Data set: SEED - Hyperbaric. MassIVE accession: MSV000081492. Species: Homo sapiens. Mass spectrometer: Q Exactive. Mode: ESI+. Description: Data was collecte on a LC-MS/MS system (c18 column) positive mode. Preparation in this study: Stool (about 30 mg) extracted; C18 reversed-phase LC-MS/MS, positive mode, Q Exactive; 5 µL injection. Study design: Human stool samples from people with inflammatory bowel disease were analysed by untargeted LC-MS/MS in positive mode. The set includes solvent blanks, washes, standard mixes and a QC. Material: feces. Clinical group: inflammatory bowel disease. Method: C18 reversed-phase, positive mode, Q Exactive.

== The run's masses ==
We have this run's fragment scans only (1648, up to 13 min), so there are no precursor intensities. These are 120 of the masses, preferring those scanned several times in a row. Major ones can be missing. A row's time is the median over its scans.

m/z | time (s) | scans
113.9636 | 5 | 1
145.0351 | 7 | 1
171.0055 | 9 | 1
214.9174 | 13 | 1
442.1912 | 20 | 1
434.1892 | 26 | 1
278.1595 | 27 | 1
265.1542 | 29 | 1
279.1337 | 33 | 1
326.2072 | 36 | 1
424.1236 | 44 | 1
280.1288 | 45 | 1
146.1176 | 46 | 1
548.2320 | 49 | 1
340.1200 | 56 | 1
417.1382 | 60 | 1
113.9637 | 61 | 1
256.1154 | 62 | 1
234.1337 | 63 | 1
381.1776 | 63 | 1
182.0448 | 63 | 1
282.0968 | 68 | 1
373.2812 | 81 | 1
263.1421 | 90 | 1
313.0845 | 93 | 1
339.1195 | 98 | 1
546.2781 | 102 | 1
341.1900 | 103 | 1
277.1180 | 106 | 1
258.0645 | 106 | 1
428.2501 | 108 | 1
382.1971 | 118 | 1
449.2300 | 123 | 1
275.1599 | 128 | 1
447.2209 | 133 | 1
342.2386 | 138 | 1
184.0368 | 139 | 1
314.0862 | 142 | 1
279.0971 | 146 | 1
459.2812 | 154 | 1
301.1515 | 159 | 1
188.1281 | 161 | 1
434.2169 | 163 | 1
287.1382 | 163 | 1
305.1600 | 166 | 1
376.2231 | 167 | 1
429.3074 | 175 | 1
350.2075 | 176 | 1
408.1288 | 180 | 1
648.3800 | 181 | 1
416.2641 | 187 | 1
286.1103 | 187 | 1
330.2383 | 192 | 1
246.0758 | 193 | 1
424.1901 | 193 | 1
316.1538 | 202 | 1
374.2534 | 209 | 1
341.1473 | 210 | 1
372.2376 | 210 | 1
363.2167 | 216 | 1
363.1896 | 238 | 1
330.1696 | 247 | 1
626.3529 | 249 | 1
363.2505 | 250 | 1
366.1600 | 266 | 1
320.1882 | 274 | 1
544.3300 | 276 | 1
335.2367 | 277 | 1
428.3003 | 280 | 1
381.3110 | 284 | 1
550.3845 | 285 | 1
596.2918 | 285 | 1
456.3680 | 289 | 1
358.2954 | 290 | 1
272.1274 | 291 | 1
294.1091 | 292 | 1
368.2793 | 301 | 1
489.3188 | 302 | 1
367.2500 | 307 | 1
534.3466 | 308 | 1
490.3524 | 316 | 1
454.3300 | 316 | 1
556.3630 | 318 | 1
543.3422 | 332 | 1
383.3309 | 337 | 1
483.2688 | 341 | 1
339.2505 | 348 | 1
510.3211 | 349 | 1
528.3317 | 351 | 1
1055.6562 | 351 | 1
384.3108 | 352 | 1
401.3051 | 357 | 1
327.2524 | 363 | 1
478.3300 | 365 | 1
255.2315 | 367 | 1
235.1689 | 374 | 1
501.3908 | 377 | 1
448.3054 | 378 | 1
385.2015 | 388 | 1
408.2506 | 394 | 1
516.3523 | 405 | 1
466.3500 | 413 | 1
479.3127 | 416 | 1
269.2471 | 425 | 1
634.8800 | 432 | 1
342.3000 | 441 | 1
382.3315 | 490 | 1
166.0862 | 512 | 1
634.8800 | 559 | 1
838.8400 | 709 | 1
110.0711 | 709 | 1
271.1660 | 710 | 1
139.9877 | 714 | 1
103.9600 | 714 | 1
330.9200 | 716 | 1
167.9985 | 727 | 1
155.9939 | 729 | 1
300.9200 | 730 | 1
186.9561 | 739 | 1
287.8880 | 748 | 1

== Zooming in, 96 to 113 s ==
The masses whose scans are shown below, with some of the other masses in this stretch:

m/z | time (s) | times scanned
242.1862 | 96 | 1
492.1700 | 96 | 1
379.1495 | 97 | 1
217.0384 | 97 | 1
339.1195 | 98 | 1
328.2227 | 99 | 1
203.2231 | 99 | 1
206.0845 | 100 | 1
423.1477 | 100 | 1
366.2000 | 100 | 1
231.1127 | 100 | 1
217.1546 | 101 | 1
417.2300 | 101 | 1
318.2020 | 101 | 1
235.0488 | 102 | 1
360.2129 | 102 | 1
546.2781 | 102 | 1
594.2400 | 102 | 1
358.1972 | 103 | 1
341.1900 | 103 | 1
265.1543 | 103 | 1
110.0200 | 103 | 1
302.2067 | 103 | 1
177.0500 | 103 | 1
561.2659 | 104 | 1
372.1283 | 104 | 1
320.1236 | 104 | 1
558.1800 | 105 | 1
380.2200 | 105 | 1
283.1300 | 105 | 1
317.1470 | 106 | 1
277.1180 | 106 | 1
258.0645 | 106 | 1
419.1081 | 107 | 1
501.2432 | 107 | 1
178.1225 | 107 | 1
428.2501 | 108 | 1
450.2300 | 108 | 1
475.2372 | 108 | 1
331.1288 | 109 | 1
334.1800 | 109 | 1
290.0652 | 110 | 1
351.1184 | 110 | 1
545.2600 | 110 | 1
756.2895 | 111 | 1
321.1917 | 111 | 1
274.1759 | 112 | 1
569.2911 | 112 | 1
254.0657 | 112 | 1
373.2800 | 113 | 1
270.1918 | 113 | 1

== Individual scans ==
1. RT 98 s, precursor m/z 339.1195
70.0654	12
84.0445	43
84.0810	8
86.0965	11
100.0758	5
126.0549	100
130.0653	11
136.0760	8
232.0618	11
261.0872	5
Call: Fragments with one fitting formula: 136.0760 C8H10NO+, 130.0653 C9H8N+, 126.0549 C6H8NO2+, 100.0758 C5H10NO+, 86.0965 C5H12N+, 84.0810 C5H10N+, 84.0445 C4H6NO+, 70.0654 C4H8N+.

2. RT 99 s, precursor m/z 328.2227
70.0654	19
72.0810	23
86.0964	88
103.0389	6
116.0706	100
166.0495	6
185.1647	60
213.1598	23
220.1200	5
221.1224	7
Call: Ion C16H30N3O4+, likely [M+H]+ of C16H29N3O4; structure open. Class: Carboxylic acids and derivatives.
Ranked candidates for C16H29N3O4 [M+H]+:
- 0.10 Ile-Val-Pro, CCC(C)C(N)C(=O)NC(C(=O)N1CCCC1C(=O)O)C(C)C
- 0.08 Val-Ile-Pro, CCC(C)C(NC(=O)C(N)C(C)C)C(=O)N1CCCC1C(=O)O
- 0.06 Leu-Val-Pro, CC(C)CC(N)C(=O)NC(C(=O)N1CCCC1C(=O)O)C(C)C
- 0.04 Val-Leu-Pro, CC(C)CC(NC(=O)C(N)C(C)C)C(=O)N1CCCC1C(=O)O
- 0.72 something else
Peaks:
- 70.0654: C4H8N+
- 72.0810: C4H10N+
- 86.0964: C5H12N+
- 103.0389: C4H7O3+
- 116.0706: C5H10NO2+
- 166.0495: C8H8NO3+
- 185.1647: C10H21N2O+
- 213.1598: C11H21N2O2+

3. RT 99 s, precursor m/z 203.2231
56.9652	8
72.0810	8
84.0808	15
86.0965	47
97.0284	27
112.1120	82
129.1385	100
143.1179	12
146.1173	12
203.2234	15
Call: Spermine, NCCCNCCCCNCCCN; C10H26N4, [M+H]+. No standard was run.
Ranked candidates for C10H26N4 [M+H]+:
- 0.98 Spermine, NCCCNCCCCNCCCN
- 0.02 something else
Peaks:
- 72.0810: C4H10N+
- 84.0808: C5H10N+
- 86.0965: C5H12N+
- 129.1385: C7H17N2+ (*CCCCNCCCN)
- 203.2234: C10H27N4+ precursor

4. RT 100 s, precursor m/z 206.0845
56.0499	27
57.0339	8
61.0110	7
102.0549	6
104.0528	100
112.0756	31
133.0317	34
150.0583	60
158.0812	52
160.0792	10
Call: [M+H]+ of C8H15NO3S; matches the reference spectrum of CCC(=O)NC(CCSC)C(=O)O.
Peaks:
- 56.0499: C3H6N+
- 57.0339: C3H5O+
- 61.0110: C2H5S+
- 102.0549: C4H8NO2+
- 104.0528: C4H10NS+
- 112.0756: C6H10NO+ (C2H6O2S lost)
- 133.0317: C5H9O2S+ (*C(CCSC)C(=O)O)
- 150.0583: C5H12NO2S+ (*NC(CCSC)C(=O)O)
- 158.0812: C7H12NO3+ (CH4S lost)
- 160.0792: C7H14NOS+ (CH2O2 lost)

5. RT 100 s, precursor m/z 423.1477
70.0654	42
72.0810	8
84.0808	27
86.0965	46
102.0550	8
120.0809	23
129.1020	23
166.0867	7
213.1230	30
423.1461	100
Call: Ranked ion formulas (unconfirmed): C22H23N4O3S+, score 0.56. Top candidate: [M+H]+ of C22H22N4O3S. Assuming C22H23N4O3S+: assigned product ions: 213.1230 C10H17N2O3+, 166.0867 C9H12NO2+, 129.1020 C6H13N2O+, 120.0809 C8H10N+, 102.0550 C4H8NO2+, 86.0965 C5H12N+, 84.0808 C5H10N+, 72.0810 C4H10N+, 70.0654 C4H8N+.

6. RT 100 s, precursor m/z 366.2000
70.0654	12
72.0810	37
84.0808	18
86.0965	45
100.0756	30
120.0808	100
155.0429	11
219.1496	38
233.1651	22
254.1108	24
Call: [M+H]+ of C18H27N3O5; a weak lead is Ser-Leu-Phe, CC(C)CC(NC(=O)C(N)CO)C(=O)NC(Cc1ccccc1)C(=O)O or something close to it.
Peaks:
- 70.0654: C4H8N+
- 72.0810: C4H10N+
- 84.0808: C5H10N+
- 86.0965: C5H12N+
- 100.0756: C5H10NO+
- 120.0808: C8H10N+
- 219.1496: C13H19N2O+
- 233.1651: C14H21N2O+

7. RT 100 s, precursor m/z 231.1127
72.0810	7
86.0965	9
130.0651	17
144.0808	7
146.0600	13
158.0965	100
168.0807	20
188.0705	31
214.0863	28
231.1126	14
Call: [M+H]+ of Tetrahydroharman-3-carboxylic acid (C13H14N2O2); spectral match. CC1NC(C(=O)O)Cc2c1[nH]c1ccccc21.
Peaks:
- 130.0651: C9H8N+ indolylmethyl (quinolinium)
- 144.0808: C10H10N+ (C3H5NO2 lost)
- 146.0600: C9H8NO+ (C4H7NO lost)
- 158.0965: C11H12N+ (C2H3NO2 lost)
- 168.0807: C12H10N+ (CH5NO2 lost)
- 188.0705: C11H10NO2+ (C2H5N lost)
- 214.0863: C13H12NO2+ (NH3 lost)
- 231.1126: C13H15N2O2+ precursor

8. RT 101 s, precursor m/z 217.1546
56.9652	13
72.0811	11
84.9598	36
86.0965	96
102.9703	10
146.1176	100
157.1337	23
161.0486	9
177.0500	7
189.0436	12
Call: Ion C10H21N2O3+, likely [M+H]+ of C10H20N2O3; structure open. Class: Carboxylic acids and derivatives. A better scan would help confirm this.
Ranked candidates for C10H20N2O3 [M+H]+:
- 0.16 Valylvaline, CC(C)C(N)C(=O)NC(C(=O)O)C(C)C
- 0.84 something else
Peaks:
- 72.0811: C4H10N+
- 86.0965: C5H12N+
- 146.1176: C7H16NO2+ (C3H5NO lost)
- 157.1337: C8H17N2O+ (C2H4O2 lost)

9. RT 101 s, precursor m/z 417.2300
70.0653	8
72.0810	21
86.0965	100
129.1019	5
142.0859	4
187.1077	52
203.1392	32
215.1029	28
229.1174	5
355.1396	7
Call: Fragments with one fitting formula: 86.0965 C5H12N+, 72.0810 C4H10N+, 70.0653 C4H8N+.

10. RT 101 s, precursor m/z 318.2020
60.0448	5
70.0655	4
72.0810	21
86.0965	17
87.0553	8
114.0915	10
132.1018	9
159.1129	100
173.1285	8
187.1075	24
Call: Ion C14H28N3O5+, likely [M+H]+ of C14H27N3O5; structure open.
Ranked candidates for C14H27N3O5 [M+H]+:
- 0.20 Ser-Val-Ile, CCC(C)C(NC(=O)C(NC(=O)C(N)CO)C(C)C)C(=O)O
- 0.15 Ser-Val-Leu, CC(C)CC(NC(=O)C(NC(=O)C(N)CO)C(C)C)C(=O)O
- 0.07 Ser-Leu-Val, CC(C)CC(NC(=O)C(N)CO)C(=O)NC(C(=O)O)C(C)C
- 0.58 something else
Peaks:
- 60.0448: C2H6NO+
- 70.0655: C4H8N+
- 72.0810: C4H10N+
- 86.0965: C5H12N+
- 87.0553: C3H7N2O+
- 114.0915: C6H12NO+
- 132.1018: C6H14NO2+
- 159.1129: C7H15N2O2+
- 173.1285: C8H17N2O2+
- 187.1075: C8H15N2O3+

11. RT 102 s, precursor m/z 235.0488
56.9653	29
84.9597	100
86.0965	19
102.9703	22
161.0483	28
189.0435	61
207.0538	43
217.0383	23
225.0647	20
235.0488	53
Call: Likely calcium adduct ion: CaC7H15O6+.

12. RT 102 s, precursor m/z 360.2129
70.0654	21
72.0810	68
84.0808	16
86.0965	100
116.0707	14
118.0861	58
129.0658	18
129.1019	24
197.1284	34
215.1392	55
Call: [M+H]+ of C16H29N3O6; a weak lead is Glu-Ile-Val, CCC(C)C(NC(=O)C(N)CCC(=O)O)C(=O)NC(C(=O)O)C(C)C or something close to it.
Ranked candidates for C16H29N3O6 [M+H]+:
- 0.34 Glu-Ile-Val, CCC(C)C(NC(=O)C(N)CCC(=O)O)C(=O)NC(C(=O)O)C(C)C
- 0.09 Glu-Leu-Val, CC(C)CC(NC(=O)C(N)CCC(=O)O)C(=O)NC(C(=O)O)C(C)C
- 0.57 something else
Peaks:
- 70.0654: C4H8N+
- 72.0810: C4H10N+
- 84.0808: C5H10N+
- 86.0965: C5H12N+
- 116.0707: C5H10NO2+
- 118.0861: C5H12NO2+
- 129.0658: C5H9N2O2+
- 129.1019: C6H13N2O+
- 197.1284: C10H17N2O2+
- 215.1392: C10H19N2O3+

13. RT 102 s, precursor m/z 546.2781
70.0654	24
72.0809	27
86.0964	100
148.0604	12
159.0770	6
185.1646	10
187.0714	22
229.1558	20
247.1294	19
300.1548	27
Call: Ion C23H40N5O10+, likely [M+H]+ of C23H39N5O10; structure open.
Ranked candidates for C23H39N5O10 [M+H]+:
- 0.13 CCC(C)C(NC(=O)C(CCC(=O)O)NC(=O)CN)C(=O)NC(C(=O)NC(CCC(=O)O)C(=O)O)C(C)C (in silico)
- 0.87 something else
Peaks:
- 70.0654: C4H8N+
- 72.0809: C4H10N+
- 86.0964: C5H12N+
- 148.0604: C5H10NO4+
- 159.0770: C6H11N2O3+
- 185.1646: C10H21N2O+
- 187.0714: C7H11N2O4+
- 247.1294: C10H19N2O5+
- 300.1548: C13H22N3O5+

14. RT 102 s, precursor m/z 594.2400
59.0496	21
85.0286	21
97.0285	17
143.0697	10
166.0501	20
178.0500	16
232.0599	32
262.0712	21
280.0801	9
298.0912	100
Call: Ranked ion formulas (unconfirmed): C25H40NO15+, score 0.53. Assuming C25H40NO15+: assigned product ions: 298.0912 C13H16NO7+, 262.0712 C13H12NO5+, 232.0599 C12H10NO4+, 178.0500 C9H8NO3+, 166.0501 C8H8NO3+, 143.0697 C7H11O3+, 97.0285 C5H5O2+, 85.0286 C4H5O2+, 59.0496 C3H7O+.

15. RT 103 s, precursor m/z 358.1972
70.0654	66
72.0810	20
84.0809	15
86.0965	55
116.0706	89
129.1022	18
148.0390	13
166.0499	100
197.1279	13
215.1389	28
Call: Ion C16H28N3O6+, likely [M+H]+ of C16H27N3O6; structure open. Class: Carboxylic acids and derivatives.
Ranked candidates for C16H27N3O6 [M+H]+:
- 0.09 Glu-Leu-Pro, CC(C)CC(NC(=O)C(N)CCC(=O)O)C(=O)N1CCCC1C(=O)O
- 0.05 Ile-Glu-Pro, CCC(C)C(N)C(=O)NC(CCC(=O)O)C(=O)N1CCCC1C(=O)O
- 0.04 Leu-Glu-Pro, CC(C)CC(N)C(=O)NC(CCC(=O)O)C(=O)N1CCCC1C(=O)O
- 0.03 Glu-Ile-Pro, CCC(C)C(NC(=O)C(N)CCC(=O)O)C(=O)N1CCCC1C(=O)O
- 0.79 something else
Peaks:
- 70.0654: C4H8N+
- 72.0810: C4H10N+
- 84.0809: C5H10N+
- 86.0965: C5H12N+
- 116.0706: C5H10NO2+
- 129.1022: C6H13N2O+
- 148.0390: C8H6NO2+
- 166.0499: C8H8NO3+
- 197.1279: C10H17N2O2+
- 215.1389: C10H19N2O3+

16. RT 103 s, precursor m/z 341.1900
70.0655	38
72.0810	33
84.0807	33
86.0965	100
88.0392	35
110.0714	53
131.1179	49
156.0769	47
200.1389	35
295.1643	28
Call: Fragments with one fitting formula: 156.0769 C6H10N3O2+, 131.1179 C6H15N2O+, 110.0714 C5H8N3+, 88.0392 C3H6NO2+, 86.0965 C5H12N+, 84.0807 C5H10N+, 72.0810 C4H10N+, 70.0655 C4H8N+.

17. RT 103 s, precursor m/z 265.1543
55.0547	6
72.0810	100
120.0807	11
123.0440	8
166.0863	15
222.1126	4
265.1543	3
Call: Likely Valylphenylalanine, CC(C)C(N)C(=O)NC(Cc1ccccc1)C(=O)O or a close isomer (C14H20N2O3, [M+H]+).
Peaks:
- 55.0547: C4H7+
- 72.0810: C4H10N+
- 120.0807: C8H10N+
- 123.0440: C7H7O2+
- 166.0863: C9H12NO2+ (C5H9NO lost)
- 265.1543: C14H21N2O3+ precursor

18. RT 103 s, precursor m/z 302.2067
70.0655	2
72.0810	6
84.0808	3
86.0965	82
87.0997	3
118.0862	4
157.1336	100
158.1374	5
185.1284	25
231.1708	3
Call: [M+H]+ of C14H27N3O4; a weak lead is Ala-Ile-Val, CCC(C)C(NC(=O)C(C)N)C(=O)NC(C(=O)O)C(C)C or something close to it.
Peaks:
- 72.0810: C4H10N+
- 86.0965: C5H12N+
- 157.1336: C8H17N2O+
- 185.1284: C9H17N2O2+

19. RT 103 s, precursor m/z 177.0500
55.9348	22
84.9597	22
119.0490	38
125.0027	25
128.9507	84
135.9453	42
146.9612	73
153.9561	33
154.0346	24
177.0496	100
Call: No confident match or formula.

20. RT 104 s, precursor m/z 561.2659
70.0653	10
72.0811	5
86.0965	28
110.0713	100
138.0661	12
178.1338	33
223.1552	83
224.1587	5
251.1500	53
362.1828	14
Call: Ion C26H37N6O8+, likely [M+H]+ of C26H36N6O8; structure open. Class: Polypeptides.
Peaks:
- 70.0653: C4H8N+
- 72.0811: C4H10N+
- 86.0965: C5H12N+
- 110.0713: C5H8N3+
- 138.0661: C6H8N3O+
- 178.1338: C10H16N3+
- 223.1552: C11H19N4O+
- 362.1828: C17H24N5O4+

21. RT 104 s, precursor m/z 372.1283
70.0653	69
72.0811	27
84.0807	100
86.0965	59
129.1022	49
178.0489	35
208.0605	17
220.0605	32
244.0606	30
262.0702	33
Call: Ion formula probably C16H22NO9+.
Peaks:
- 70.0653: C4H8N+
- 72.0811: C4H10N+
- 84.0807: C5H10N+
- 86.0965: C5H12N+
- 208.0605: C10H10NO4+
- 220.0605: C11H10NO4+
- 244.0606: C13H10NO4+
- 262.0702: C13H12NO5+

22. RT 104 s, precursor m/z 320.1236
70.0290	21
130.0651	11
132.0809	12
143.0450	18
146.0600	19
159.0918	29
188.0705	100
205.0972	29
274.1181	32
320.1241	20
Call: [M+H]+ of C15H17N3O5; a weak lead is NC(CC(=O)NC(Cc1c[nH]c2ccccc12)C(=O)O)C(=O)O or something close to it. Class: Carboxylic acids and derivatives.
Ranked candidates for C15H17N3O5 [M+H]+:
- 0.40 NC(CC(=O)NC(Cc1c[nH]c2ccccc12)C(=O)O)C(=O)O
- 0.21 aspartyltryptophan, NC(CC(=O)O)C(=O)NC(Cc1c[nH]c2ccccc12)C(=O)O
- 0.39 something else
Peaks:
- 70.0290: C3H4NO+
- 130.0651: C9H8N+
- 132.0809: C9H10N+
- 143.0450: C5H7N2O3+
- 146.0600: C9H8NO+
- 159.0918: C10H11N2+
- 188.0705: C11H10NO2+
- 205.0972: C11H13N2O2+
- 274.1181: C14H16N3O3+ (CH2O2 lost)
- 320.1241: C15H18N3O5+ precursor

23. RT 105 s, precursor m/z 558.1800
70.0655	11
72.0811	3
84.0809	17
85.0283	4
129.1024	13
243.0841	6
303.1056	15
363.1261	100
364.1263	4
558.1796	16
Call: Fragments with one fitting formula: 129.1024 C6H13N2O+, 84.0809 C5H10N+, 70.0655 C4H8N+. Ranked ion formulas (unconfirmed): C23H29N5NaO10+, score 0.09.

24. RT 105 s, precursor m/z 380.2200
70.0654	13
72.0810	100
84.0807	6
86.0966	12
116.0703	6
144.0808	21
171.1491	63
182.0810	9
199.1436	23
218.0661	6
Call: [M+H]+ of C19H29N3O5; a weak lead is Val-Val-Tyr, CC(C)C(N)C(=O)NC(C(=O)NC(Cc1ccc(O)cc1)C(=O)O)C(C)C or something close to it. Class: Polypeptides.
Peaks:
- 70.0654: C4H8N+
- 72.0810: C4H10N+
- 84.0807: C5H10N+
- 86.0966: C5H12N+
- 116.0703: C5H10NO2+
- 144.0808: C10H10N+
- 171.1491: C9H19N2O+
- 182.0810: C9H12NO3+
- 199.1436: C10H19N2O2+

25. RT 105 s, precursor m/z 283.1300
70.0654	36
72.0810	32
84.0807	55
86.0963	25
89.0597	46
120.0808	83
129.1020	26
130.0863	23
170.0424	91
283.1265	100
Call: Fragments with one fitting formula: 130.0863 C6H12NO2+, 120.0808 C8H10N+, 89.0597 C4H9O2+, 86.0963 C5H12N+, 84.0807 C5H10N+, 72.0810 C4H10N+, 70.0654 C4H8N+.

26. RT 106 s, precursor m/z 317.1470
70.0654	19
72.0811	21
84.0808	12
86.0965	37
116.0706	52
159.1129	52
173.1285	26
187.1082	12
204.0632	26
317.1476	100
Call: Likely H-Tyr-Leu-OH, CC(C)CC(NC(=O)C(N)Cc1ccc(O)cc1)C(=O)O or a close isomer (C15H22N2O4, [M+Na]+). Another ion of the same compound would help confirm this.
Peaks:
- 70.0654: C4H8N+
- 72.0811: C4H10N+
- 84.0808: C5H10N+
- 86.0965: C5H12N+
- 116.0706: C5H10NO2+
- 159.1129: C7H15N2O2+
- 173.1285: C8H17N2O2+
- 187.1082: C8H15N2O3+
- 204.0632: C9H11NNaO3+
- 317.1476: C15H22N2NaO4+ precursor

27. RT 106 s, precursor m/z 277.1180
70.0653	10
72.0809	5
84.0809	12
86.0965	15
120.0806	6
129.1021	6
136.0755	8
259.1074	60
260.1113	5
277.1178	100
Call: Composition C14H17N2O4+; not identified further.
Ranked candidates for C14H16N2O4 [M+H]+:
- 0.14 3-(5-benzyl-3,6-dioxopiperazin-2-yl)propanoic acid, O=C(O)CCC1NC(=O)C(Cc2ccccc2)NC1=O
- 0.86 something else
Peaks:
- 70.0653: C4H8N+
- 72.0809: C4H10N+
- 84.0809: C5H10N+
- 86.0965: C5H12N+
- 120.0806: C8H10N+
- 129.1021: C6H13N2O+
- 136.0755: C8H10NO+
- 259.1074: C14H15N2O3+ (H2O lost)
- 277.1178: C14H17N2O4+ precursor

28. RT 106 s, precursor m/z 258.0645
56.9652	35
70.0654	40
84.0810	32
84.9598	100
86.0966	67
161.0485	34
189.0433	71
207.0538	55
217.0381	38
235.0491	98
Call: Likely calcium adduct ion: CaC9H16NO5+.

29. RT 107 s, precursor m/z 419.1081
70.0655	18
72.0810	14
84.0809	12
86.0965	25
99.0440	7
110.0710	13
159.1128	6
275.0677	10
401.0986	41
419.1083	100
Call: Precursor loses H2O to 401.0986. Fragments with one fitting formula: 159.1128 C7H15N2O2+, 110.0710 C5H8N3+, 99.0440 C5H7O2+, 86.0965 C5H12N+, 84.0809 C5H10N+, 72.0810 C4H10N+, 70.0655 C4H8N+. Ranked ion formulas (unconfirmed): C13H20N6O8P+, score 0.13.

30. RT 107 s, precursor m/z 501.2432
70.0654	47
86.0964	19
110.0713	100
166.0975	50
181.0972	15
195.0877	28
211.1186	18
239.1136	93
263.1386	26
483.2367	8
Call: Ion C24H33N6O6+, likely [M+H]+ of C24H32N6O6; structure open. Class: Polypeptides.
Ranked candidates for C24H32N6O6 [M+H]+:
- 0.21 CC(O)C(NC(=O)C(N)Cc1cnc[nH]1)C(=O)N1CCCC1C(=O)NC(Cc1ccccc1)C(=O)O (in silico)
- 0.79 something else
Peaks:
- 70.0654: C4H8N+
- 86.0964: C5H12N+
- 110.0713: C5H8N3+
- 166.0975: C8H12N3O+
- 181.0972: C9H13N2O2+
- 195.0877: C8H11N4O2+
- 239.1136: C10H15N4O3+
- 263.1386: C14H19N2O3+
- 483.2367: C24H31N6O5+ (H2O lost)

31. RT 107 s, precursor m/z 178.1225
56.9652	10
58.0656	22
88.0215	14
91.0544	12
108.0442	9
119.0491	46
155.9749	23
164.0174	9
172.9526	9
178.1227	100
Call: Composition C11H16NO+; not identified further.
Peaks:
- 58.0656: C3H8N+
- 91.0544: C7H7+ (C4H9NO lost)
- 108.0442: C6H6NO+ (C5H10 lost)
- 119.0491: C8H7O+ (C3H9N lost)
- 178.1227: C11H16NO+ precursor

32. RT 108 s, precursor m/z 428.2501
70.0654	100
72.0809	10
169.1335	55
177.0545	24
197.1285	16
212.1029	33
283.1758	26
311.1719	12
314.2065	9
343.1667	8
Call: Ion C19H34N5O6+, likely [M+H]+ of C19H33N5O6; structure open.
Ranked candidates for C19H33N5O6 [M+H]+:
- 0.08 CC(C)C(NC(=O)C(NC(=O)C1CCCN1C(=O)C(N)CC(N)=O)C(C)C)C(=O)O (in silico)
- 0.04 CC(C)C(NC(=O)CNC(=O)CNC(=O)C(NC(=O)C1CCCN1)C(C)C)C(=O)O (in silico)
- 0.88 something else
Peaks:
- 70.0654: C4H8N+
- 72.0809: C4H10N+
- 169.1335: C9H17N2O+
- 177.0545: C10H9O3+
- 197.1285: C10H17N2O2+
- 212.1029: C9H14N3O3+
- 283.1758: C13H23N4O3+
- 311.1719: C14H23N4O4+
- 314.2065: C15H28N3O4+

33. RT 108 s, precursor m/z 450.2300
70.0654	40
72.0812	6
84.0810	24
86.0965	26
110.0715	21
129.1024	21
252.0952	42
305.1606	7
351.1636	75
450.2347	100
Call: Fragments with one fitting formula: 129.1024 C6H13N2O+, 110.0715 C5H8N3+, 86.0965 C5H12N+, 84.0810 C5H10N+, 72.0812 C4H10N+, 70.0654 C4H8N+.

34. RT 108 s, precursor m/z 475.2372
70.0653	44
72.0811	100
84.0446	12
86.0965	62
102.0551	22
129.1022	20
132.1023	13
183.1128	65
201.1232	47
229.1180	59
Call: Composition C20H35N4O9+; not identified further.
Peaks:
- 70.0653: C4H8N+
- 72.0811: C4H10N+
- 84.0446: C4H6NO+
- 86.0965: C5H12N+
- 102.0551: C4H8NO2+
- 129.1022: C6H13N2O+
- 132.1023: C6H14NO2+
- 183.1128: C9H15N2O2+
- 201.1232: C9H17N2O3+
- 229.1180: C10H17N2O4+

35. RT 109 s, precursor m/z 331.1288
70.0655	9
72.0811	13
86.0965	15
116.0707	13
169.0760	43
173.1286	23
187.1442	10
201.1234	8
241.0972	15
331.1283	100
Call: C17H19N2O5+ fits the precursor's mass; [M+H]+ of C17H18N2O5. Structure not assigned.
Peaks:
- 70.0655: C4H8N+
- 72.0811: C4H10N+
- 86.0965: C5H12N+
- 116.0707: C5H10NO2+
- 169.0760: C11H9N2+
- 241.0972: C14H13N2O2+ (C3H6O3 lost)
- 331.1283: C17H19N2O5+ precursor

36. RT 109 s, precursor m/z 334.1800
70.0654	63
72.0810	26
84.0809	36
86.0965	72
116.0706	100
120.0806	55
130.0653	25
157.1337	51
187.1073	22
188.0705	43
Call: Ranked ion formulas (unconfirmed): C22H24NO2+, score 0.57. Top candidate: [M+H]+ of C22H23NO2. Assuming C22H24NO2+: assigned product ions: 188.0705 C11H10NO2+, 130.0653 C9H8N+, 120.0806 C8H10N+, 116.0706 C5H10NO2+, 86.0965 C5H12N+, 84.0809 C5H10N+, 72.0810 C4H10N+, 70.0654 C4H8N+.

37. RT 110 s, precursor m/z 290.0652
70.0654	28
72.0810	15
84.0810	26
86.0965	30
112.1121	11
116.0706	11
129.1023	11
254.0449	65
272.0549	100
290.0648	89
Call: Best formula C14H11NO6 as [M+H]+; not identified further.
Peaks:
- 254.0449: C14H8NO4+ (2 H2O lost)
- 272.0549: C14H10NO5+ (H2O lost)
- 290.0648: C14H12NO6+ precursor

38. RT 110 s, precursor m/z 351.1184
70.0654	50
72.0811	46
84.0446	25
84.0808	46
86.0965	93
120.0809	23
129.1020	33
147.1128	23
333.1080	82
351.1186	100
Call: Formula only (level 4): C16H18N2O7, [M+H]+.
Peaks:
- 70.0654: C4H8N+
- 72.0811: C4H10N+
- 84.0446: C4H6NO+
- 84.0808: C5H10N+
- 86.0965: C5H12N+
- 120.0809: C8H10N+
- 129.1020: C6H13N2O+
- 333.1080: C16H17N2O6+ (H2O lost)
- 351.1186: C16H19N2O7+ precursor

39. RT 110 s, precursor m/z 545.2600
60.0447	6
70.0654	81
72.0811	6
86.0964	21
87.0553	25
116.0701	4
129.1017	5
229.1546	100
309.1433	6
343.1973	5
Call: Fragments with one fitting formula: 87.0553 C3H7N2O+, 86.0964 C5H12N+, 72.0811 C4H10N+, 70.0654 C4H8N+, 60.0447 C2H6NO+. Ranked ion formulas (unconfirmed): C27H37N4O8+, score 0.13.

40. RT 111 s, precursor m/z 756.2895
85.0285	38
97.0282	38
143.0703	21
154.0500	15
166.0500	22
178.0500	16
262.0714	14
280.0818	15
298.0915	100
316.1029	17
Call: Ion formula probably C31H50NO20+.
Peaks:
- 85.0285: C4H5O2+
- 97.0282: C5H5O2+
- 143.0703: C7H11O3+
- 154.0500: C7H8NO3+
- 166.0500: C8H8NO3+
- 178.0500: C9H8NO3+
- 262.0714: C13H12NO5+
- 280.0818: C13H14NO6+
- 298.0915: C13H16NO7+
- 316.1029: C13H18NO8+

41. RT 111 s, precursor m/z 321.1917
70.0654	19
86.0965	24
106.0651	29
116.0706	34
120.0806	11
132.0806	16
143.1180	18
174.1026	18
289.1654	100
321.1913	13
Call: Ion formula probably C16H25N4O3+.
Peaks:
- 70.0654: C4H8N+
- 86.0965: C5H12N+
- 106.0651: C7H8N+
- 116.0706: C5H10NO2+
- 120.0806: C8H10N+
- 132.0806: C9H10N+
- 143.1180: C7H15N2O+
- 174.1026: C10H12N3+
- 289.1654: C15H21N4O2+ (CH4O lost)
- 321.1913: C16H25N4O3+ precursor

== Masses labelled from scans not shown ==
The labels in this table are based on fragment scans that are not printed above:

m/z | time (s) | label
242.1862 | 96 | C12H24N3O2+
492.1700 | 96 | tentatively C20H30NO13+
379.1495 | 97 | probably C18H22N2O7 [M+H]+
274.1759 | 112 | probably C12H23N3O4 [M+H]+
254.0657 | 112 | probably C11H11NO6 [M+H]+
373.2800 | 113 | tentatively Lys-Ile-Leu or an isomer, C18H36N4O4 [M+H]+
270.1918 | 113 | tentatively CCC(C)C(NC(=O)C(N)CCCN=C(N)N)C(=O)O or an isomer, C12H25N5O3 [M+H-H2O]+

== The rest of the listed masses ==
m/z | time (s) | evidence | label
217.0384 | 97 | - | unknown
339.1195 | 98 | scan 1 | unknown
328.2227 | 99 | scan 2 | probably C16H29N3O4 [M+H]+
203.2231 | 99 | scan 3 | Spermine, C10H26N4 [M+H]+
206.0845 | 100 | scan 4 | putatively CCC(=O)NC(CCSC)C(=O)O, C8H15NO3S [M+H]+
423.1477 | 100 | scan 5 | unknown
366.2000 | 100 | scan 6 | tentatively Ser-Leu-Phe or an isomer, C18H27N3O5 [M+H]+
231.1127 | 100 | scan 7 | putatively Tetrahydroharman-3-carboxylic acid, C13H14N2O2 [M+H]+
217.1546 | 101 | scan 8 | probably C10H20N2O3 [M+H]+
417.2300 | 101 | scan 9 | unknown
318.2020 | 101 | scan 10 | probably C14H27N3O5 [M+H]+
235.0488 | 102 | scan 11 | probably a calcium adduct ion
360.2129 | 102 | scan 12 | tentatively Glu-Ile-Val or an isomer, C16H29N3O6 [M+H]+
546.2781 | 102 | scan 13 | probably C23H39N5O10 [M+H]+
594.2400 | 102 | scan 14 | unknown
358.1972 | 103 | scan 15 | probably C16H27N3O6 [M+H]+
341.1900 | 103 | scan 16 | unknown
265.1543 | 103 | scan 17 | likely Valylphenylalanine or an isomer, C14H20N2O3 [M+H]+
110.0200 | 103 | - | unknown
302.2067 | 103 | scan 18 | tentatively Ala-Ile-Val or an isomer, C14H27N3O4 [M+H]+
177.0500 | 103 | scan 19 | unknown
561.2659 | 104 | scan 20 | probably C26H36N6O8 [M+H]+
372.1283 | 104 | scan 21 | tentatively C16H22NO9+
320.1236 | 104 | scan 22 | tentatively NC(CC(=O)NC(Cc1c[nH]c2ccccc12)C(=O)O)C(=O)O or an isomer, C15H17N3O5 [M+H]+
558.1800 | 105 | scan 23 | unknown
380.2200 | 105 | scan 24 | tentatively Val-Val-Tyr or an isomer, C19H29N3O5 [M+H]+
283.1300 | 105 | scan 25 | unknown
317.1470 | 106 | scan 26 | likely H-Tyr-Leu-OH or an isomer, C15H22N2O4 [M+Na]+
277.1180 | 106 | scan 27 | C14H17N2O4+
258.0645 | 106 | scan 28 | probably a calcium adduct ion
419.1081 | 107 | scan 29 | unknown
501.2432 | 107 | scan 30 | probably C24H32N6O6 [M+H]+
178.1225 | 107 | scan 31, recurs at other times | C11H16NO+ (perhaps background, or a peak's tail)
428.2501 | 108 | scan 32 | probably C19H33N5O6 [M+H]+
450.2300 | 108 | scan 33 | unknown
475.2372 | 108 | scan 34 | C20H35N4O9+
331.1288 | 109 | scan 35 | probably C17H18N2O5 [M+H]+
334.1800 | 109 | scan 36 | unknown
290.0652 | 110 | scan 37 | probably C14H11NO6 [M+H]+
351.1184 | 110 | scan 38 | probably C16H18N2O7 [M+H]+
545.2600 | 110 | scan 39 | unknown
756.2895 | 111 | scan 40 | tentatively C31H50NO20+
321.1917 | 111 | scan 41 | tentatively C16H25N4O3+
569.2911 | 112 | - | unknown